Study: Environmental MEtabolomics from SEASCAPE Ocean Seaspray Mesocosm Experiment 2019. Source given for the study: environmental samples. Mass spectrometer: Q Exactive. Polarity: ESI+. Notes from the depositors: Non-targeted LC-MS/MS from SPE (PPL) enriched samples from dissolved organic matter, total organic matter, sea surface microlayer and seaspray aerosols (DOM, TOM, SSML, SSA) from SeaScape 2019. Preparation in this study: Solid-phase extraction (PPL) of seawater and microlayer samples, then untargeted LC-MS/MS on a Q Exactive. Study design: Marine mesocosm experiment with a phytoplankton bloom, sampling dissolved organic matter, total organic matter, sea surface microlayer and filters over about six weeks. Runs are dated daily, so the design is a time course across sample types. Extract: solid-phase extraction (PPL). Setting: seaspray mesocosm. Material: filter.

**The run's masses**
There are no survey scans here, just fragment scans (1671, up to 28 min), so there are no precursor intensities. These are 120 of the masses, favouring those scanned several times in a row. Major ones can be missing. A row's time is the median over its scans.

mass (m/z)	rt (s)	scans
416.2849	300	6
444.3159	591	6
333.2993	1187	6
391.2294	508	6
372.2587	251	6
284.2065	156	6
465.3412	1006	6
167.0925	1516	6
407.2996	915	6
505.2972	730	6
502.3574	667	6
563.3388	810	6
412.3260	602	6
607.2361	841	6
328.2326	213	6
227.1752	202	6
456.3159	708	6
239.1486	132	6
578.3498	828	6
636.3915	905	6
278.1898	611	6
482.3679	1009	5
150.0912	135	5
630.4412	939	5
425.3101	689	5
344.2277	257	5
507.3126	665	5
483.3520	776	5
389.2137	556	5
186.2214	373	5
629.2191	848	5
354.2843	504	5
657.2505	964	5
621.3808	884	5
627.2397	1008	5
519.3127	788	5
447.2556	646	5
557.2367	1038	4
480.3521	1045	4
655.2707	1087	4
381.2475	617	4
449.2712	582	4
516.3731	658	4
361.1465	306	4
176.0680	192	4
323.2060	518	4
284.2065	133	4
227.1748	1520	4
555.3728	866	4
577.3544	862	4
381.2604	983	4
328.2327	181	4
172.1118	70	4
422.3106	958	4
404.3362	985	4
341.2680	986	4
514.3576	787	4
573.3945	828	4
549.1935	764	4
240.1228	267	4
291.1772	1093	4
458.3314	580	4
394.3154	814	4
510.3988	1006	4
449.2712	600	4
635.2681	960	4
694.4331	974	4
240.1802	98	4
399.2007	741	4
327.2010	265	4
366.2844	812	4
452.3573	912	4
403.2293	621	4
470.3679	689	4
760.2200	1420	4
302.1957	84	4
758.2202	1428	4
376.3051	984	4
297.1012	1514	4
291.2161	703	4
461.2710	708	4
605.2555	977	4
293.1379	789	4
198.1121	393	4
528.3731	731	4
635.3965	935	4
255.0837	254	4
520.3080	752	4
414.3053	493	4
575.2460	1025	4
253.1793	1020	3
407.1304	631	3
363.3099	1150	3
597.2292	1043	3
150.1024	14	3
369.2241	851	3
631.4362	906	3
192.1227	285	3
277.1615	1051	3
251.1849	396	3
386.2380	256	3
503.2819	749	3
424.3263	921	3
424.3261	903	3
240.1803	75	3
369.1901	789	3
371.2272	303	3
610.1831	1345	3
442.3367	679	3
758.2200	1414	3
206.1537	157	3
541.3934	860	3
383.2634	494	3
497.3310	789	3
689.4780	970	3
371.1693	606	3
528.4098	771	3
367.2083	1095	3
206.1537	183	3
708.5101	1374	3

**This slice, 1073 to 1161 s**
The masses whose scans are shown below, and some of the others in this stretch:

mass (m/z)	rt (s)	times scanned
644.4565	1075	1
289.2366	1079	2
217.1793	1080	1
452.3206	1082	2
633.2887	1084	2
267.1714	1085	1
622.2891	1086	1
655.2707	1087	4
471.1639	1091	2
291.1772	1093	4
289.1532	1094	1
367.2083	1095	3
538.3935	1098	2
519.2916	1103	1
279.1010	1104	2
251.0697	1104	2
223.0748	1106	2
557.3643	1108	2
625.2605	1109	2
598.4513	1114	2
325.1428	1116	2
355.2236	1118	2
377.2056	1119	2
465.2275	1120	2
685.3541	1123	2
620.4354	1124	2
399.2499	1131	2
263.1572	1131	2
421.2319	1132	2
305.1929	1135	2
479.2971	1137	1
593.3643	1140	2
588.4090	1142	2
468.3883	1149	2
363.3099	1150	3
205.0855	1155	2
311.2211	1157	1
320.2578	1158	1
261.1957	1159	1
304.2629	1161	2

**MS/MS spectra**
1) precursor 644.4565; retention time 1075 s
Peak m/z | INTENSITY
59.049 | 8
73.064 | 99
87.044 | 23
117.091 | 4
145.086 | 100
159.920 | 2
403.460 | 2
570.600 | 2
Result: Likely formula C31H62O12 ([M+NH4]+, ion C31H66NO12+). (p = 0.74).
Peaks:
- m/z 59.049 C3H7O+
- m/z 73.064 C4H9O+
- m/z 87.044 C4H7O2+
- m/z 145.086 C7H13O3+

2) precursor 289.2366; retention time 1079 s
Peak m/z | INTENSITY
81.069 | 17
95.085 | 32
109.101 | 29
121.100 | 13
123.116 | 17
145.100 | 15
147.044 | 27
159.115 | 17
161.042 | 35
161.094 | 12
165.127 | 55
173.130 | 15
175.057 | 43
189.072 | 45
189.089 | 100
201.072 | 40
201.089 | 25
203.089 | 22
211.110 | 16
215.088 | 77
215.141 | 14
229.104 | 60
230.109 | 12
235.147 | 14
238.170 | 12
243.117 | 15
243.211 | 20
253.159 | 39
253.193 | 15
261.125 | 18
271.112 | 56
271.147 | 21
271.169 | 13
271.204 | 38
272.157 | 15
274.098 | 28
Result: Best ion formula, uncertain: C16H33O4+. This spectrum alone may not be enough to confirm it.

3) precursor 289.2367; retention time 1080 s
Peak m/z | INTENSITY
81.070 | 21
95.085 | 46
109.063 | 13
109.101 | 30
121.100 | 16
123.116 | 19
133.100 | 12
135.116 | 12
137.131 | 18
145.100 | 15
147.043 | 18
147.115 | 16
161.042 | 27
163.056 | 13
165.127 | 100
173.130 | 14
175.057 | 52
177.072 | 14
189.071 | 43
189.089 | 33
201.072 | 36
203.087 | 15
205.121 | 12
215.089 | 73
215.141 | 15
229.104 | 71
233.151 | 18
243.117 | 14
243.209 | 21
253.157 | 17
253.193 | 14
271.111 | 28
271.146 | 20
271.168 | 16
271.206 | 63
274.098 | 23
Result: Best ion formula, uncertain: C16H33O4+. This spectrum alone may not be enough to confirm it.

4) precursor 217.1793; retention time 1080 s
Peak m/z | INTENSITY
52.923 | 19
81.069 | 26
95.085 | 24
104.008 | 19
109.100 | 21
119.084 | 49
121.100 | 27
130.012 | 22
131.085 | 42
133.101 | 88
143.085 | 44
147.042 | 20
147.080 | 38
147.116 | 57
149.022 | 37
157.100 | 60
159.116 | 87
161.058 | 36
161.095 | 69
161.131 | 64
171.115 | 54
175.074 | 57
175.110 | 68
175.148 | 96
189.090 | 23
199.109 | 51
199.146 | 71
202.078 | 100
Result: Best ion formula, uncertain: C12H25O3+.

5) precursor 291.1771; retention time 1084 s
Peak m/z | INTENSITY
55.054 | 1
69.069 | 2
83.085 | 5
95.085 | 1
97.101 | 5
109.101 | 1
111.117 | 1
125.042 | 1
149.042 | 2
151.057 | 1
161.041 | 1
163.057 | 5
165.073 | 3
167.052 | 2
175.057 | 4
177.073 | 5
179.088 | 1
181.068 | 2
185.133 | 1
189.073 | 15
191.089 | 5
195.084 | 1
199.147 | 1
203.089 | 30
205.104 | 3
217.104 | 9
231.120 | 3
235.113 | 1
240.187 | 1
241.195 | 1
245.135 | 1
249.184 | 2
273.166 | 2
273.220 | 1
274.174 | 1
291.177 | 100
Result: Best ion formula, uncertain: C18H27OS+. (p = 0.82).
Peaks:
- m/z 69.069 C5H9+
- m/z 83.085 C6H11+
- m/z 97.101 C7H13+
- m/z 149.042 C9H9S+
- m/z 151.057 C9H11S+
- m/z 163.057 C10H11S+
- m/z 165.073 C10H13S+
- m/z 167.052 C9H11OS+
- m/z 175.057 C11H11S+
- m/z 177.073 C11H13S+
- m/z 181.068 C10H13OS+
- m/z 189.073 C12H13S+
- m/z 191.089 C12H15S+
- m/z 203.089 C13H15S+ (loss of C5H12O)
- m/z 205.104 C13H17S+ (loss of C5H10O)
- m/z 217.104 C14H17S+ (loss of C4H10O)
- m/z 231.120 C15H19S+ (loss of C3H8O)
- m/z 273.166 C18H25S+ (loss of H2O)
- m/z 291.177 C18H27OS+ precursor

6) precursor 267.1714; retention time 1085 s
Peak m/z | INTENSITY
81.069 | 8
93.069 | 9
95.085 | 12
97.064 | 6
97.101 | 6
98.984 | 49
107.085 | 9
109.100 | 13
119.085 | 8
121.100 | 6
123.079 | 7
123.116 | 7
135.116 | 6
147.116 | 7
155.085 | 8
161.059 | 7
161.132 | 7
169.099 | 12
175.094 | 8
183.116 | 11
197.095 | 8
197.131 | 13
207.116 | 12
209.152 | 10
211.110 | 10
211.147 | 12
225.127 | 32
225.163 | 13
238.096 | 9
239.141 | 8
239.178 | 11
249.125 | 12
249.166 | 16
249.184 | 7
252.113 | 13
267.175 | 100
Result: Small ions: 161.132 C12H17+, 135.116 C10H15+, 121.100 C9H13+, 119.085 C9H11+, 107.085 C8H11+, 97.101 C7H13+, 95.085 C7H11+, 81.069 C6H9+. Formula: undetermined. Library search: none.

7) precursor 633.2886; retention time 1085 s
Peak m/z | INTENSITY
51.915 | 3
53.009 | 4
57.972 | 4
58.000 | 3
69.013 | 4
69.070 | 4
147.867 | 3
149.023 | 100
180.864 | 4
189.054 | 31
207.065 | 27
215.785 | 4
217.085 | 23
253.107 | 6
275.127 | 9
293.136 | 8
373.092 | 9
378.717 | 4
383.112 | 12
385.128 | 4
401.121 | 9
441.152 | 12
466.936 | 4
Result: Best ion formula, uncertain: C33H45O12+. (p = 0.58).
Peaks:
- m/z 69.070 C5H9+
- m/z 149.023 C8H5O3+
- m/z 189.054 C11H9O3+
- m/z 207.065 C11H11O4+
- m/z 217.085 C13H13O3+
- m/z 253.107 C13H17O5+
- m/z 275.127 C16H19O4+
- m/z 383.112 C21H19O7+
- m/z 385.128 C21H21O7+
- m/z 401.121 C21H21O8+
- m/z 441.152 C24H25O8+

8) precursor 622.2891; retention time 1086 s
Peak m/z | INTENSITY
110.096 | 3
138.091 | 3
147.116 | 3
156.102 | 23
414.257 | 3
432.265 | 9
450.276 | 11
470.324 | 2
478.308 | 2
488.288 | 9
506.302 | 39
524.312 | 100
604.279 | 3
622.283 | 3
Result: Precursor loses H3PO4 to 524.312. Small ions: 156.102 C8H14NO2+. Tentative formulas, best first: C33H46NNaO7P+ 0.22. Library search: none.

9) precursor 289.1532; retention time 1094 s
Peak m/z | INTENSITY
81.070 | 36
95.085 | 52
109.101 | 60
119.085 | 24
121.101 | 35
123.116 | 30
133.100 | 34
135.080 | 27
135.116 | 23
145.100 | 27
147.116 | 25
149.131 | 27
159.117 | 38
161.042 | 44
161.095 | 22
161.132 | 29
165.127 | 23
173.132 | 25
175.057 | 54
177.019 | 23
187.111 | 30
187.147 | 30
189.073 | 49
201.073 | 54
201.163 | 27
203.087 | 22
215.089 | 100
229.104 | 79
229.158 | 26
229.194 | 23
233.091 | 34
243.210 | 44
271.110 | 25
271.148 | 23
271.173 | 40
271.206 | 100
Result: Precursor loses C4H8 to 233.091. Small ions: 173.132 C13H17+, 165.127 C11H17O+, 161.132 C12H17+, 159.117 C12H15+, 147.116 C11H15+, 135.116 C10H15+, 135.080 C9H11O+, 133.100 C10H13+, 123.116 C9H15+, 121.101 C9H13+, 119.085 C9H11+, 109.101 C8H13+, 95.085 C7H11+, 81.070 C6H9+. Formula: undetermined. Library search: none.

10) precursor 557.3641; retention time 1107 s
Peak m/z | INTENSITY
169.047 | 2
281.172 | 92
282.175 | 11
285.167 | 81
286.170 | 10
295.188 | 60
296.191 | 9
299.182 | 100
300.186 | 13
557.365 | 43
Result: Likely formula C28H54O9 ([M+Na]+, ion C28H54NaO9+). (p = 0.92).
Peaks:
- m/z 281.172 C14H26NaO4+
- m/z 285.167 C13H26NaO5+
- m/z 295.188 C15H28NaO4+
- m/z 299.182 C14H28NaO5+
- m/z 557.365 C28H54NaO9+ precursor

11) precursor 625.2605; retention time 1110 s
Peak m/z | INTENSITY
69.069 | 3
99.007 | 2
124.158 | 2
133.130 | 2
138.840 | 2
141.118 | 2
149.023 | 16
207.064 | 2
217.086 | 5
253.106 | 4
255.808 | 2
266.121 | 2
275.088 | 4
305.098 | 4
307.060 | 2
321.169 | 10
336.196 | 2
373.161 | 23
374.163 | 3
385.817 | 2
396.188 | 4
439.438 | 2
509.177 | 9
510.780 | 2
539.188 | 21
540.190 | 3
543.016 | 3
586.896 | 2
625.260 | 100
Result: Likely formula C32H42O11 ([M+Na]+, ion C32H42NaO11+). (p = 0.93).
Peaks:
- m/z 69.069 C5H9+
- m/z 99.007 C4H3O3+
- m/z 149.023 C8H5O3+
- m/z 207.064 C11H11O4+
- m/z 217.086 C13H13O3+
- m/z 253.106 C13H17O5+
- m/z 275.088 C13H16NaO5+
- m/z 305.098 C14H18NaO6+
- m/z 321.169 C18H25O5+
- m/z 373.161 C19H26NaO6+
- m/z 396.188 C22H29NaO5+•
- m/z 509.177 C26H30NaO9+
- m/z 625.260 C32H42NaO11+ precursor

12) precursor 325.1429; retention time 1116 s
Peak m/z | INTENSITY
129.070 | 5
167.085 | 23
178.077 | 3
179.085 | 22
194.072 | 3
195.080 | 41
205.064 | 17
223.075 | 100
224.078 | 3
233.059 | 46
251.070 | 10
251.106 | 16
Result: Likely formula C20H20O4 ([M+H]+, ion C20H21O4+). (p = 0.98).
Peaks:
- m/z 129.070 C10H9+
- m/z 167.085 C13H11+
- m/z 179.085 C14H11+
- m/z 195.080 C14H11O+
- m/z 205.064 C15H9O+
- m/z 223.075 C15H11O2+
- m/z 251.070 C16H11O3+ (loss of C4H10O)
- m/z 251.106 C17H15O2+ (loss of C3H6O2)
Candidates for C20H20O4 [M+H]+, with the chance of each:
- diethyl (E)-2,3-diphenylbut-2-enedioate, CCOC(=O)C(=C(C(=O)OCC)c1ccccc1)c1ccccc1, p=0.34
- none of these, p=0.66

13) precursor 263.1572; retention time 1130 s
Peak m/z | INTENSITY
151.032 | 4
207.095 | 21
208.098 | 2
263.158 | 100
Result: Likely formula C15H22N2S ([M+H]+, ion C15H23N2S+). (p = 0.93).
Peaks:
- m/z 151.032 C7H7N2S+
- m/z 207.095 C11H15N2S+ (loss of C4H8)
- m/z 263.158 C15H23N2S+ precursor
Candidates for C15H22N2S [M+H]+, with the chance of each:
- N,N-dibutyl-1,3-benzothiazol-2-amine, CCCCN(CCCC)c1nc2ccccc2s1, p=0.49
- 1-butyl-2-butylsulfanylbenzimidazole, CCCCSc1nc2ccccc2n1CCCC, p=0.03
- none of these, p=0.48

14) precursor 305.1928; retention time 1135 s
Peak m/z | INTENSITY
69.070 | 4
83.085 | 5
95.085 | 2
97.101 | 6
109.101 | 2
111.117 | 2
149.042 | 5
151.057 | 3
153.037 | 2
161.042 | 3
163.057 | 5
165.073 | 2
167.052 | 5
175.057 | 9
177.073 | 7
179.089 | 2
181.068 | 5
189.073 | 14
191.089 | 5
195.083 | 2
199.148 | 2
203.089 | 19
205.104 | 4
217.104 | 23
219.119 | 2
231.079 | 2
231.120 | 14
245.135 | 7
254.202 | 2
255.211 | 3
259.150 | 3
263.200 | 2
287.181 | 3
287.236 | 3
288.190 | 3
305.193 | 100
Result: Best ion formula, uncertain: C19H29OS+. (p = 0.82).
Peaks:
- m/z 69.070 C5H9+
- m/z 83.085 C6H11+
- m/z 95.085 C7H11+
- m/z 97.101 C7H13+
- m/z 109.101 C8H13+
- m/z 111.117 C8H15+
- m/z 149.042 C9H9S+
- m/z 151.057 C9H11S+
- m/z 153.037 C8H9OS+
- m/z 161.042 C10H9S+
- m/z 163.057 C10H11S+
- m/z 165.073 C10H13S+
- m/z 167.052 C9H11OS+
- m/z 175.057 C11H11S+
- m/z 177.073 C11H13S+
- m/z 179.089 C11H15S+
- m/z 181.068 C10H13OS+
- m/z 189.073 C12H13S+
- m/z 191.089 C12H15S+
- m/z 195.083 C11H15OS+
- m/z 199.148 C15H19+
- m/z 203.089 C13H15S+
- m/z 205.104 C13H17S+
- m/z 217.104 C14H17S+ (loss of C5H12O)
- m/z 219.119 C14H19S+ (loss of C5H10O)
- m/z 231.120 C15H19S+ (loss of C4H10O)
- m/z 245.135 C16H21S+ (loss of C3H8O)
- m/z 255.211 C19H27+ (loss of H2OS)
- m/z 259.150 C17H23S+ (loss of C2H6O)
- m/z 287.181 C19H27S+ (loss of H2O)
- m/z 288.190 C19H28S+•
- m/z 305.193 C19H29OS+ precursor

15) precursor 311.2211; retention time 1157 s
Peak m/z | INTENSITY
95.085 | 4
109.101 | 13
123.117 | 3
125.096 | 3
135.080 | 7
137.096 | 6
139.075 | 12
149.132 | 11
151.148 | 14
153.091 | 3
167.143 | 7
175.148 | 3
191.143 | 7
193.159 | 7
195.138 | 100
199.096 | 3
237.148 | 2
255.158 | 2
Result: Composition C18H31O4+; not identified further. (p = 0.98).
Peaks:
- m/z 109.101 C8H13+
- m/z 135.080 C9H11O+
- m/z 137.096 C9H13O+
- m/z 139.075 C8H11O2+
- m/z 149.132 C11H17+
- m/z 151.148 C11H19+
- m/z 167.143 C11H19O+
- m/z 191.143 C13H19O+
- m/z 193.159 C13H21O+
- m/z 195.138 C12H19O2+

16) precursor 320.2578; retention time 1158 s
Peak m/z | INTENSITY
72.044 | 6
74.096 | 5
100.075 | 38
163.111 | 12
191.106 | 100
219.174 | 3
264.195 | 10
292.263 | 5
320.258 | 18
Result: Composition C20H34NO2+; not identified further. (p = 1.00).
Peaks:
- m/z 72.044 C3H6NO+
- m/z 74.096 C4H12N+
- m/z 100.075 C5H10NO+
- m/z 163.111 C11H15O+
- m/z 191.106 C12H15O2+
- m/z 264.195 C16H26NO2+ (loss of C4H8)
- m/z 292.263 C19H34NO+ (loss of CO)
- m/z 320.258 C20H34NO2+ precursor

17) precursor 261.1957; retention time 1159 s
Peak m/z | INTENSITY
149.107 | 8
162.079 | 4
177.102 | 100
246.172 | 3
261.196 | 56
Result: Composition C16H25N2O+; not identified further. (p = 0.98).
Peaks:
- m/z 149.107 C9H13N2+
- m/z 177.102 C10H13N2O+ (loss of C6H12)
- m/z 261.196 C16H25N2O+ precursor

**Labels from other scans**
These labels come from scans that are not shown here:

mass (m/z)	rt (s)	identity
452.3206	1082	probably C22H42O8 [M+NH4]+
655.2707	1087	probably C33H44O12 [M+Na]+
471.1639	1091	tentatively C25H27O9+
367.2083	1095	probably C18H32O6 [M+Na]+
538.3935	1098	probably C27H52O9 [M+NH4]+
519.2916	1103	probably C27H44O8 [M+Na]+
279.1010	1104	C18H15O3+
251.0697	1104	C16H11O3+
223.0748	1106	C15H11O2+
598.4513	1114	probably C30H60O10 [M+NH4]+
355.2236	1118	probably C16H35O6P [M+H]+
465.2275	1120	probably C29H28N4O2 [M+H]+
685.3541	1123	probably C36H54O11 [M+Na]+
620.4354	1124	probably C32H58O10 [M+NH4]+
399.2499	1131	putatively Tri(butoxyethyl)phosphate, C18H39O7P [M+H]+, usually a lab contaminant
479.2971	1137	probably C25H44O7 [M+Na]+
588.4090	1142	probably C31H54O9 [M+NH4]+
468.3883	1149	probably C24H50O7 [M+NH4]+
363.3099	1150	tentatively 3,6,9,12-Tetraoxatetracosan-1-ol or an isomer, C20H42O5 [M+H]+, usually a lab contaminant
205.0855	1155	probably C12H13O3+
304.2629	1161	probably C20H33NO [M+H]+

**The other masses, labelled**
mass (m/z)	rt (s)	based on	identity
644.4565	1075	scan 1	probably C31H62O12 [M+NH4]+
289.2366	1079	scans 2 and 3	tentatively C16H33O4+
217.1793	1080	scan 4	tentatively C12H25O3+
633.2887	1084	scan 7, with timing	probably [M+H]+ of the molecule that gives 655.2707 (C33H44O12)
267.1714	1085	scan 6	unknown
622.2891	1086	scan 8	unknown
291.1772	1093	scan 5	tentatively C18H27OS+
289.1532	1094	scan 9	unknown
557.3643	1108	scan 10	probably C28H54O9 [M+Na]+
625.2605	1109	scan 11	probably C32H42O11 [M+Na]+
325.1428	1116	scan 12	probably C20H20O4 [M+H]+
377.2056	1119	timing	probably [M+Na]+ of the molecule that gives 355.2236 (C16H35O6P)
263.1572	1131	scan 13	probably C15H22N2S [M+H]+
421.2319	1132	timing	probably [M+Na]+ of the molecule that gives 399.2499 (putatively Tri(butoxyethyl)phosphate), usually a lab contaminant
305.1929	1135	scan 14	tentatively C19H29OS+
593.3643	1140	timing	probably [M+Na]+ of the molecule that gives 588.4090 (C31H54O9)
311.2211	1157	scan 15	C18H31O4+
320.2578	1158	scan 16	C20H34NO2+
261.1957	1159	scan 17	C16H25N2O+

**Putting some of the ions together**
- At 1087 s, 2 masses probably come from one molecule, C33H44O12: 655.2707 [M+Na]+ and 633.2887 [M+H]+.
- At 1118 s, 2 masses probably come from one molecule, C16H35O6P: 355.2236 [M+H]+ and 377.2056 [M+Na]+.
- At 1131 s, 2 masses probably come from one molecule, putatively Tri(butoxyethyl)phosphate (C18H39O7P), usually a lab contaminant: 399.2499 [M+H]+ and 421.2319 [M+Na]+.
- At 1142 s, 2 masses probably come from one molecule, C31H54O9: 588.4090 [M+NH4]+ and 593.3643 [M+Na]+.